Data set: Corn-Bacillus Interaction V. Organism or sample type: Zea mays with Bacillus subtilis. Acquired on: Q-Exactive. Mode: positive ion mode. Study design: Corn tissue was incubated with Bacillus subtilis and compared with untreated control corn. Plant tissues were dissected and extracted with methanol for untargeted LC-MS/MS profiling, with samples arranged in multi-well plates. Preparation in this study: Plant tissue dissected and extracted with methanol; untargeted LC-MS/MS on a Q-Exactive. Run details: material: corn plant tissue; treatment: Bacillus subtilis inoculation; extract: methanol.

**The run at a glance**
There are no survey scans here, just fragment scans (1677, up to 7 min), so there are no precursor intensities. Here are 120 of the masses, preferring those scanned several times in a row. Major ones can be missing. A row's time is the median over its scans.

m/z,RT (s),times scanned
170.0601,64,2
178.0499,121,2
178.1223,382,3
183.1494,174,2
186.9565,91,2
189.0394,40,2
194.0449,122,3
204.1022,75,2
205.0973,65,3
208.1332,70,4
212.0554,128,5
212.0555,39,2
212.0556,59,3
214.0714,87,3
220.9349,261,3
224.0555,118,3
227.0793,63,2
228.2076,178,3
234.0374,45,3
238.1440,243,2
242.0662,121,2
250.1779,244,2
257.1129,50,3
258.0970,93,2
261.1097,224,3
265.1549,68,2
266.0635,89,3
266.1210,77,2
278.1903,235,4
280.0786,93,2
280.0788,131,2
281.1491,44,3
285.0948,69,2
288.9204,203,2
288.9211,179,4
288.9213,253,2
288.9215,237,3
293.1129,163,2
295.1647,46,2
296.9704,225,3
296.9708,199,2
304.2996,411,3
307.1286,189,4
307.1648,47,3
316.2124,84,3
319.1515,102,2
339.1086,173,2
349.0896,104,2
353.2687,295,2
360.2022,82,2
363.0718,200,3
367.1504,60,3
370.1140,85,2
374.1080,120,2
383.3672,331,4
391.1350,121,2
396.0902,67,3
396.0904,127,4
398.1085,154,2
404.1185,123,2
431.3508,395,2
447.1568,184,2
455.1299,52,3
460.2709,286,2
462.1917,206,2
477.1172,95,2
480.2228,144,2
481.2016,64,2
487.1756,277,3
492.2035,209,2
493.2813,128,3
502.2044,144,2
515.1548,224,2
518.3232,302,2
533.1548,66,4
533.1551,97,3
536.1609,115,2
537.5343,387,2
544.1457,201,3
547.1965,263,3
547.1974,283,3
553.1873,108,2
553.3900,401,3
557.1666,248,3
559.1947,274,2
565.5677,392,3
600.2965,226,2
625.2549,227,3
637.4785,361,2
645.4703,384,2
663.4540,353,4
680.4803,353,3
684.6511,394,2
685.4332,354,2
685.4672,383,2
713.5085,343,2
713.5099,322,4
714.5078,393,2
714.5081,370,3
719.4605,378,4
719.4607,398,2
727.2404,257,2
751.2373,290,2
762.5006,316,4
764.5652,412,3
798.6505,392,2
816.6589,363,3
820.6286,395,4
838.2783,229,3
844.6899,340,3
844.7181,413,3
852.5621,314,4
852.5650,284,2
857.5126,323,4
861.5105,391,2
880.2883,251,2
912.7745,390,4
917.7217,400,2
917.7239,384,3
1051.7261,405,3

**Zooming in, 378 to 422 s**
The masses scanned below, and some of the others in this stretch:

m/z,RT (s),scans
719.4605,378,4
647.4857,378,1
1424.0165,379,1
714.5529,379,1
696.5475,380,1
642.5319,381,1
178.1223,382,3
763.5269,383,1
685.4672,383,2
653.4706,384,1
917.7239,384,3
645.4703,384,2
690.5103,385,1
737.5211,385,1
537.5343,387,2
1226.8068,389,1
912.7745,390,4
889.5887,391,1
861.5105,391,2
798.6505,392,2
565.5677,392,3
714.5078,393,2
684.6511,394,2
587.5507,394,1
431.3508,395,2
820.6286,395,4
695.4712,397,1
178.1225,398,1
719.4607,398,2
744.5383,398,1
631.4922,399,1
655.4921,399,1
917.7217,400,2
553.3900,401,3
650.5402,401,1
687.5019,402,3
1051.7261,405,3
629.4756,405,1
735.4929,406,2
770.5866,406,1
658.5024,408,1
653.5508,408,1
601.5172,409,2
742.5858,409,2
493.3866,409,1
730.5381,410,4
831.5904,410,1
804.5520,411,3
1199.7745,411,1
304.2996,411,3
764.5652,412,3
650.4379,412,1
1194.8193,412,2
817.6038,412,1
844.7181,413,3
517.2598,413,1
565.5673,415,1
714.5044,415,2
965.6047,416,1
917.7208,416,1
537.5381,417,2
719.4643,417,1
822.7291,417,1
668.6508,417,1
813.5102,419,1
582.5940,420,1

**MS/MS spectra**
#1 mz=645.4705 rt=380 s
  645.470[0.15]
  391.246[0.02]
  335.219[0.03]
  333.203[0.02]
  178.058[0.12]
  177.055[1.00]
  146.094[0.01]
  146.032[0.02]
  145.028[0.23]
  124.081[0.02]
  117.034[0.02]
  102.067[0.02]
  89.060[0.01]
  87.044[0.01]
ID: Tentative composition C37H66NaO7+.
Peak formulas, by exact mass:
- 145.028 = C9H5O2+
- 177.055 = C10H9O3+
- 645.470 = C37H66NaO7+ precursor

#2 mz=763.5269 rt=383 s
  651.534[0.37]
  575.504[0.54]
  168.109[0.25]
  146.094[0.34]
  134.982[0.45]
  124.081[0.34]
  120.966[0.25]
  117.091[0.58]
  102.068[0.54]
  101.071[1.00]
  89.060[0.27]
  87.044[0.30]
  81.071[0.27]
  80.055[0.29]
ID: Fragments with one fitting formula: 117.091 C6H13O2+, 101.071 C4H9N2O+, 89.060 C4H9O2+, 87.044 C4H7O2+. No formula scored well. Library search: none.

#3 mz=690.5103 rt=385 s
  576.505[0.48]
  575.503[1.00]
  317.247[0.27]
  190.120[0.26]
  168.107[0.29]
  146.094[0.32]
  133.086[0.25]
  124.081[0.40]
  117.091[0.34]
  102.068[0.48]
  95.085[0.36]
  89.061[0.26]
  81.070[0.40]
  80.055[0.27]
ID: Tentative composition C37H73NO8P+. This scan alone may not settle the call.
Peak formulas, by exact mass:
- 81.070 = C6H9+
- 95.085 = C7H11+
- 117.091 = C6H13O2+
- 317.247 = C21H33O2+

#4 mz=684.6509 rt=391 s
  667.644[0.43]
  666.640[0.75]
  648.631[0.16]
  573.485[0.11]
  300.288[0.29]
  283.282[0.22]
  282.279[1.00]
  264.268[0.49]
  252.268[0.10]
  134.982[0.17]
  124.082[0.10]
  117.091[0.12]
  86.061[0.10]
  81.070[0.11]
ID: The ion is C42H86NO5+. Likely class: Sphingolipids.
Peak formulas, by exact mass:
- 81.070 = C6H9+
- 86.061 = C4H8NO+
- 117.091 = C6H13O2+
- 252.268 = C17H34N+
- 264.268 = C18H34N+
- 282.279 = C18H36NO+
- 300.288 = C18H38NO2+
- 648.631 = C42H82NO3+
- 666.640 = C42H84NO4+

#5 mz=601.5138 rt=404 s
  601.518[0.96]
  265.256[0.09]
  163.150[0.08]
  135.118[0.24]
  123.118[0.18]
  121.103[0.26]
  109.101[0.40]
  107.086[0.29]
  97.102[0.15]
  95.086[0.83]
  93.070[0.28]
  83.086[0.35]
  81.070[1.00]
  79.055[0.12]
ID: Fragments with one fitting formula: 109.101 C8H13+, 107.086 C8H11+, 95.086 C7H11+, 93.070 C7H9+, 83.086 C6H11+, 81.070 C6H9+, 79.055 C6H7+. No formula scored well. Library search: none.

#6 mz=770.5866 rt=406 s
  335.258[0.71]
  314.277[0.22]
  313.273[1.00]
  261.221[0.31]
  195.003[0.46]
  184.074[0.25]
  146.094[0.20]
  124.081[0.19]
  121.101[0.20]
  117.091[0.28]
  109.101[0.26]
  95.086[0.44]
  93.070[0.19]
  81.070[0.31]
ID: Fragments with one fitting formula: 121.101 C9H13+, 117.091 C6H13O2+, 109.101 C8H13+, 95.086 C7H11+, 93.070 C7H9+, 81.070 C6H9+. No formula scored well. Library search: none.

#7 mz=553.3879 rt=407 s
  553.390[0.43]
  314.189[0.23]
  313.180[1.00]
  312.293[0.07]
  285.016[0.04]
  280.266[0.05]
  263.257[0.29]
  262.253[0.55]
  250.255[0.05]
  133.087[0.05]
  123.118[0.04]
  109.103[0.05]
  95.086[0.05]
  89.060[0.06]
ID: [M+Na]+ of C33H54O5; a weak lead is vitamin e succinate, Cc1c(C)c2c(c(C)c1OC(=O)CCC(=O)O)CCC(C)(CCCC(C)CCCC(C)CCCC(C)C)O2 or something close to it.
Peak formulas, by exact mass:
- 95.086 = C7H11+
- 313.180 = C20H25O3+
- 314.189 = C20H26O3+•
- 553.390 = C33H54NaO5+ precursor
Candidates for C33H54O5 [M+Na]+, with the chance of each:
- vitamin e succinate, Cc1c(C)c2c(c(C)c1OC(=O)CCC(=O)O)CCC(C)(CCCC(C)CCCC(C)CCCC(C)C)O2: 0.39
- not listed: 0.61

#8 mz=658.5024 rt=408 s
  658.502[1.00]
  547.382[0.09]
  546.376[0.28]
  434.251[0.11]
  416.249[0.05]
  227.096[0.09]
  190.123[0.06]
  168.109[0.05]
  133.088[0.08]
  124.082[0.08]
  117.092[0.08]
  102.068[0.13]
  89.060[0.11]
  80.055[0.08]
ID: Fragments with one fitting formula: 89.060 C4H9O2+. No formula scored well. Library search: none.

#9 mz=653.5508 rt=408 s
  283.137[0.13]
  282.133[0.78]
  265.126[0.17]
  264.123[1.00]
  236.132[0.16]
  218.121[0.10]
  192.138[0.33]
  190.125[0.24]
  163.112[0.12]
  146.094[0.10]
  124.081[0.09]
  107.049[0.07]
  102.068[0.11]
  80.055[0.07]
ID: Fragments with one fitting formula: 163.112 C11H15O+, 107.049 C7H7O+. No formula scored well. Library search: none.

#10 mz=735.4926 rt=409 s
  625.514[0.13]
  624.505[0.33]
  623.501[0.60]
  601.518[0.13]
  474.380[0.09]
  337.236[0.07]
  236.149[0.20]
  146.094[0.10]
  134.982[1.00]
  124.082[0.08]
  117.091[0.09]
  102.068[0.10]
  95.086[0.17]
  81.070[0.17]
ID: Tentative composition C40H73NaO8P+. Another ion of the same compound would help confirm this.
Peak formulas, by exact mass:
- 81.070 = C6H9+
- 95.086 = C7H11+
- 117.091 = C6H13O2+
- 134.982 = CH5NaO4P+
- 625.514 = C39H70NaO4+

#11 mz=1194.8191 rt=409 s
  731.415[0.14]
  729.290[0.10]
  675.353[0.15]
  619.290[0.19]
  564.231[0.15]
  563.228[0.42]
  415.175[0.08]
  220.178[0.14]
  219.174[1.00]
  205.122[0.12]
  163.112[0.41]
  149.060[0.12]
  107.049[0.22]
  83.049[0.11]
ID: Likely Antioxidant 1010, CC(C)(C)c1cc(CCC(=O)OCC(COC(=O)CCc2cc(C(C)(C)C)c(O)c(C(C)(C)C)c2)(COC(=O)CCc2cc(C(C)(C)C)c(O)c(C(C)(C)C)c2)COC(=O)CCc2cc(C(C)(C)C)c(O)c(C(C)(C)C)c2)cc(C(C)(C)C)c1O (C73H108O12, [M+NH4]+).
Peak formulas, by exact mass:
- 83.049 = C5H7O+
- 107.049 = C7H7O+ hydroxybenzyl
- 149.060 = C9H9O2+
- 163.112 = C11H15O+
- 205.122 = C13H17O2+
- 219.174 = C15H23O+ (*Cc1cc(C(C)(C)C)c(O)c(C(C)(C)C)c1)
- 415.175 = C23H27O7+
- 675.353 = C40H51O9+
- 729.290 = C41H45O12+
- 731.415 = C44H59O9+
Candidates for C73H108O12 [M+NH4]+, with the chance of each:
- Antioxidant 1010, CC(C)(C)c1cc(CCC(=O)OCC(COC(=O)CCc2cc(C(C)(C)C)c(O)c(C(C)(C)C)c2)(COC(=O)CCc2cc(C(C)(C)C)c(O)c(C(C)(C)C)c2)COC(=O)CCc2cc(C(C)(C)C)c(O)c(C(C)(C)C)c2)cc(C(C)(C)C)c1O: 0.84
- not listed: 0.16

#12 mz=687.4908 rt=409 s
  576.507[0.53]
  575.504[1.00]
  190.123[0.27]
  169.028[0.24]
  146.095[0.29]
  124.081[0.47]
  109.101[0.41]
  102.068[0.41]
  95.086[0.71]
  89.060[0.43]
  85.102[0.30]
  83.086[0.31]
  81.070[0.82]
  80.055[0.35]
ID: Fragments with one fitting formula: 109.101 C8H13+, 95.086 C7H11+, 89.060 C4H9O2+, 85.102 C6H13+, 81.070 C6H9+. No formula scored well. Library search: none.

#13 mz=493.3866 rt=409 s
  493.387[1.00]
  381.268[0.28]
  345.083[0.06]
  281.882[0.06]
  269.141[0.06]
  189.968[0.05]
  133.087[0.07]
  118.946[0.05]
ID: Tentative composition C28H54NaO5+. This scan alone may not settle the call.

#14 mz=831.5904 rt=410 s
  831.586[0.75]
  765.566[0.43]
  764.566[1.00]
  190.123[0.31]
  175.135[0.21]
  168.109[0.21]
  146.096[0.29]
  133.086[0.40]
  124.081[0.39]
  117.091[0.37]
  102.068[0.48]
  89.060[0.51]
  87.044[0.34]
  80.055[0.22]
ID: Tentative composition C49H84O8P+. This scan alone may not settle the call.

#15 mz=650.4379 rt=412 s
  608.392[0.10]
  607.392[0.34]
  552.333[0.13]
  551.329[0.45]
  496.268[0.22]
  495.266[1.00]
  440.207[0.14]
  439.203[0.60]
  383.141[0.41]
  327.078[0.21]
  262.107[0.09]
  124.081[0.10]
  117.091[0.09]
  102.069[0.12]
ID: Fragments with one fitting formula: 117.091 C6H13O2+. No formula scored well. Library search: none.

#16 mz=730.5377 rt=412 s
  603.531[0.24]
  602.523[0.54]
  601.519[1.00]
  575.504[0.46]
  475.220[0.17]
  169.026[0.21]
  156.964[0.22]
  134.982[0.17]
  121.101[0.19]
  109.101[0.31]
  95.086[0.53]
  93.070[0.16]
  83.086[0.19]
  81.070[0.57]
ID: The ion is C40H77NO8P+. Likely class: Glycerophospholipids.
Peak formulas, by exact mass:
- 81.070 = C6H9+
- 83.086 = C6H11+
- 93.070 = C7H9+
- 95.086 = C7H11+
- 109.101 = C8H13+
- 121.101 = C9H13+
- 169.026 = C4H10O5P+
- 575.504 = C37H67O4+
- 601.519 = C39H69O4+

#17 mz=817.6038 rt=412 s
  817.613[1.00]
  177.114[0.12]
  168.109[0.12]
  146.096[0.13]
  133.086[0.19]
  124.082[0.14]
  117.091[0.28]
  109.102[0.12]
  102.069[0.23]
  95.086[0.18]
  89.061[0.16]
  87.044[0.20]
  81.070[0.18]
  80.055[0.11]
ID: Fragments with one fitting formula: 146.096 C10H12N+, 133.086 C6H13O3+, 117.091 C6H13O2+, 95.086 C7H11+, 89.061 C4H9O2+, 87.044 C4H7O2+, 81.070 C6H9+. No formula scored well. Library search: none.

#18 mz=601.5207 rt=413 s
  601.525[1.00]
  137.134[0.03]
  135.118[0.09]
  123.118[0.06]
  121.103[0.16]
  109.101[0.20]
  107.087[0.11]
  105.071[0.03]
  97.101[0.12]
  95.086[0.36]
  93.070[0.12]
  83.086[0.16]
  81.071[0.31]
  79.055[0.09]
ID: Fragments with one fitting formula: 123.118 C9H15+, 109.101 C8H13+, 97.101 C7H13+, 95.086 C7H11+, 93.070 C7H9+, 83.086 C6H11+. No formula scored well. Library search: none.

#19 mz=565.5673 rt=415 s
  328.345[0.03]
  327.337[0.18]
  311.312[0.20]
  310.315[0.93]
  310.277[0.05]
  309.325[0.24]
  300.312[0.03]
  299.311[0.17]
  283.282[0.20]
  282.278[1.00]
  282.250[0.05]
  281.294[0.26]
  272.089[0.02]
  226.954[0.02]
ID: [M+H]+ of C36H72N2O2; probably N-[2-(hexadecanoylamino)ethyl]octadecanamide, CCCCCCCCCCCCCCCCCC(=O)NCCNC(=O)CCCCCCCCCCCCCCC or a near isomer. Likely class: Fatty Acyls. This scan alone may not settle the call.
Peak formulas, by exact mass:
- 281.294 = C18H37N2+
- 282.278 = C18H36NO+
- 309.325 = C20H41N2+
- 327.337 = C20H43N2O+

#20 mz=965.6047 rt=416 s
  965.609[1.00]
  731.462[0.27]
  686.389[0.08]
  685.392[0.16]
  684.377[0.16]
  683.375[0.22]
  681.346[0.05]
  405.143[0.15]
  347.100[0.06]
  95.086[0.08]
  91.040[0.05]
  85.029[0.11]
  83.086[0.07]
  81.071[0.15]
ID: Tentatively the lipid PI 42:4 (C51H91O13P, [M+Na]+). This scan alone may not settle the call.
Peak formulas, by exact mass:
- 81.071 = C6H9+
- 83.086 = C6H11+
- 85.029 = C4H5O2+
- 91.040 = C3H7O3+
- 95.086 = C7H11+
- 405.143 = C19H27NaO6P+
- 731.462 = C40H69NaO8P+
- 965.609 = C51H91NaO13P+ precursor

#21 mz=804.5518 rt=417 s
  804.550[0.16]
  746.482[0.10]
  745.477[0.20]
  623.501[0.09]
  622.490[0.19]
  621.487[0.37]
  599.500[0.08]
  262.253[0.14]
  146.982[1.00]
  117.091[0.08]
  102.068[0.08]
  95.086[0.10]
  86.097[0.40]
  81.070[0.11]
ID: Tentatively the lipid PC 36:4 (C44H80NO8P, [M+Na]+).
Peak formulas, by exact mass:
- 81.070 = C6H9+
- 86.097 = C5H12N+
- 95.086 = C7H11+
- 117.091 = C6H13O2+
- 146.982 = C2H5NaO4P+
- 262.253 = C18H32N+
- 599.500 = C37H68NaO4+
- 622.490 = C35H70NNaO4P+
- 745.477 = C41H71NaO8P+
- 804.550 = C44H80NNaO8P+ precursor

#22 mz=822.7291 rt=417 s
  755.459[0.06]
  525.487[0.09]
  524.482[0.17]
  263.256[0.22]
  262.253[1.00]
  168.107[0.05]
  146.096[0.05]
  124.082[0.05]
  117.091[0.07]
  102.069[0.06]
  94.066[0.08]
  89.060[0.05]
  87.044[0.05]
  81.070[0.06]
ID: Fragments with one fitting formula: 146.096 C10H12N+, 117.091 C6H13O2+, 87.044 C4H7O2+, 81.070 C6H9+. No formula scored well. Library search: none.

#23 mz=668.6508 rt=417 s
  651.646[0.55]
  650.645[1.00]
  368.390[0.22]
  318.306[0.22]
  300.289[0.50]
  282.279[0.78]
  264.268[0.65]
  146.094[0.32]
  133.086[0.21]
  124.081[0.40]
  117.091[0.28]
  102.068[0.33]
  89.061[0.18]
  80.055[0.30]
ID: Fragments with one fitting formula: 133.086 C6H13O3+, 89.061 C4H9O2+. No formula scored well. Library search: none.

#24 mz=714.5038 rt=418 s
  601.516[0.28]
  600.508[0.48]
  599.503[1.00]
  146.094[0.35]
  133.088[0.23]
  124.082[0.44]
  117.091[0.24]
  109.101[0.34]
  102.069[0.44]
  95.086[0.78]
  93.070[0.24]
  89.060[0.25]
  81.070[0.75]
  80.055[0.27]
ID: Tentative composition C39H73NO8P+.
Peak formulas, by exact mass:
- 81.070 = C6H9+
- 93.070 = C7H9+
- 95.086 = C7H11+
- 109.101 = C8H13+
- 117.091 = C6H13O2+

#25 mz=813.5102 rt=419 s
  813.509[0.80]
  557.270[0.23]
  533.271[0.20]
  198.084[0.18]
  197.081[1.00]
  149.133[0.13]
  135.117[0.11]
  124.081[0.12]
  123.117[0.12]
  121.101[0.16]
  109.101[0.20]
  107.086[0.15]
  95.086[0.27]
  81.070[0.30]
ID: Fragments with one fitting formula: 149.133 C11H17+, 135.117 C10H15+, 123.117 C9H15+, 121.101 C9H13+, 109.101 C8H13+, 107.086 C8H11+, 95.086 C7H11+, 81.070 C6H9+. No formula scored well. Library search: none.

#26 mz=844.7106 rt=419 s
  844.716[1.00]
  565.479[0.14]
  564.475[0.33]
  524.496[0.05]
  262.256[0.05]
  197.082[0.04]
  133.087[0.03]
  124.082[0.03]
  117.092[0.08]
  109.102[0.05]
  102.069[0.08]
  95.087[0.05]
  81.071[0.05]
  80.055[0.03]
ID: Fragments with one fitting formula: 109.102 C8H13+, 81.071 C6H9+. No formula scored well. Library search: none.

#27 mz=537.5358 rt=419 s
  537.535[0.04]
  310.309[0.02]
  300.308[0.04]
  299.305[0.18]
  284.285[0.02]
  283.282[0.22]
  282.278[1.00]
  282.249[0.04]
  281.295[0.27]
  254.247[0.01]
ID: [M+H]+ of C34H68N2O2; a weak lead is N-[2-(hexadecanoylamino)ethyl]hexadecanamide, CCCCCCCCCCCCCCCC(=O)NCCNC(=O)CCCCCCCCCCCCCCC or something close to it. Likely class: Fatty Acyls.
Peak formulas, by exact mass:
- 281.295 = C18H37N2+
- 282.278 = C18H36NO+
- 299.305 = C18H39N2O+
- 537.535 = C34H69N2O2+ precursor

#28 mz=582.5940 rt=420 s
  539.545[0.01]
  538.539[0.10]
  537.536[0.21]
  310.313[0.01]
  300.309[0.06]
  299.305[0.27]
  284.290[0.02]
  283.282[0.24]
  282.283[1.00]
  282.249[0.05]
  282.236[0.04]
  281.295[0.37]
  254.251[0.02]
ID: Comes out with scan 19, and the two masses fit one molecule, C36H72N2O2, as [M+H]+ there and [M+NH4]+ here. That would make the ion C36H76N3O2+.

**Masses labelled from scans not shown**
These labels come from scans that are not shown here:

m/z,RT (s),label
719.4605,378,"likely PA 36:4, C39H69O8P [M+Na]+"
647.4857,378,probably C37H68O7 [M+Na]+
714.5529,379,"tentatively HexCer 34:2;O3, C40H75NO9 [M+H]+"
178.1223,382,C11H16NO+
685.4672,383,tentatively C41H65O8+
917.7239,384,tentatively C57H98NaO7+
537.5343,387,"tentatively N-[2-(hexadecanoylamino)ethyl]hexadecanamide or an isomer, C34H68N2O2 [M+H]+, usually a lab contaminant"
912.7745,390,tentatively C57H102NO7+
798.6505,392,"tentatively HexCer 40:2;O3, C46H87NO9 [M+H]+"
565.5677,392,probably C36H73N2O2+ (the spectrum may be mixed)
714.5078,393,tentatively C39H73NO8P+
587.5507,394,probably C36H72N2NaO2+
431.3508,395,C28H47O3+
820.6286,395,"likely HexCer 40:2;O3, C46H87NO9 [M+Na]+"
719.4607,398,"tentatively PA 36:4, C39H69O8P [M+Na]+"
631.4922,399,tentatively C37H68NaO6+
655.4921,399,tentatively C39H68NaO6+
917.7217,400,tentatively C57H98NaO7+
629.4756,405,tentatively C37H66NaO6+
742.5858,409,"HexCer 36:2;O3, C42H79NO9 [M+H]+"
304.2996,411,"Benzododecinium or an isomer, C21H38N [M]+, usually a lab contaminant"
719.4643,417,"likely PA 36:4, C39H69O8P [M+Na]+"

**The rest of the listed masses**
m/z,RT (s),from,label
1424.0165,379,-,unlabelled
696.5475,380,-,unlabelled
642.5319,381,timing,probably [M+NH4]+ of the molecule that gives 647.4857 (C37H68O7)
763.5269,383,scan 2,unlabelled
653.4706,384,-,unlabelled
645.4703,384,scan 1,tentatively C37H66NaO7+
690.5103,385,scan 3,tentatively C37H73NO8P+
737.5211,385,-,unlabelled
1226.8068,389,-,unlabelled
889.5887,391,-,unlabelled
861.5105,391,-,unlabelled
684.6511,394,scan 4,C42H86NO5+
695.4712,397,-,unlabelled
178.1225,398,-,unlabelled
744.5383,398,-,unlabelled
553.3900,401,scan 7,"tentatively vitamin e succinate or an isomer, C33H54O5 [M+Na]+"
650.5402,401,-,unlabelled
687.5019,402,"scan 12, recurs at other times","unlabelled (perhaps background, or a peak's tail)"
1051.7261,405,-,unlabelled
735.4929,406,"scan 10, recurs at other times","tentatively C40H73NaO8P+ (perhaps background, or a peak's tail)"
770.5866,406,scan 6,unlabelled
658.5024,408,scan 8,unlabelled
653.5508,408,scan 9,unlabelled
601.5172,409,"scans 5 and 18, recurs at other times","unlabelled (perhaps background, or a peak's tail)"
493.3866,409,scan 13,tentatively C28H54NaO5+
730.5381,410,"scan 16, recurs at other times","C40H77NO8P+ (perhaps background, or a peak's tail)"
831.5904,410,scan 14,tentatively C49H84O8P+
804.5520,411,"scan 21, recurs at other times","tentatively PC 36:4, C44H80NO8P [M+Na]+ (perhaps background, or a peak's tail)"
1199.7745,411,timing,"probably [M+Na]+ of the molecule that gives 1194.8193 (likely Antioxidant 1010), usually a lab contaminant"
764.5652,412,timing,probably [M+Na]+ of the molecule that gives 742.5858 (HexCer 36:2;O3)
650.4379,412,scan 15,unlabelled
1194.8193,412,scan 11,"likely Antioxidant 1010, C73H108O12 [M+NH4]+, usually a lab contaminant"
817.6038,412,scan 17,unlabelled
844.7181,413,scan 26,unlabelled
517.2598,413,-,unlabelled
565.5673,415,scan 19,"likely N-[2-(hexadecanoylamino)ethyl]octadecanamide or an isomer, C36H72N2O2 [M+H]+, usually a lab contaminant"
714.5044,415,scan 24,tentatively C39H73NO8P+
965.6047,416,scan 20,"tentatively PI 42:4, C51H91O13P [M+Na]+"
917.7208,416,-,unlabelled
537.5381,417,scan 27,"tentatively N-[2-(hexadecanoylamino)ethyl]hexadecanamide or an isomer, C34H68N2O2 [M+H]+, usually a lab contaminant"
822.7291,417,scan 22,unlabelled
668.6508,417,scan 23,unlabelled
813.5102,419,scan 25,unlabelled
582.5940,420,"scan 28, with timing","probably [M+NH4]+ of the molecule that gives 565.5673 (likely N-[2-(hexadecanoylamino)ethyl]octadecanamide or an isomer), usually a lab contaminant"

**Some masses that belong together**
- At 378 s, 2 masses probably come from one molecule, C37H68O7: 647.4857 [M+Na]+ and 642.5319 [M+NH4]+.
- At 409 s, 2 masses probably come from one molecule, HexCer 36:2;O3 (C42H79NO9): 742.5858 [M+H]+ and 764.5652 [M+Na]+.
- At 412 s, 2 masses probably come from one molecule, likely Antioxidant 1010 (C73H108O12), usually a lab contaminant: 1194.8193 [M+NH4]+ and 1199.7745 [M+Na]+.
- At 415 s, 2 masses probably come from one molecule, likely N-[2-(hexadecanoylamino)ethyl]octadecanamide or an isomer (C36H72N2O2), usually a lab contaminant: 565.5673 [M+H]+ and 582.5940 [M+NH4]+.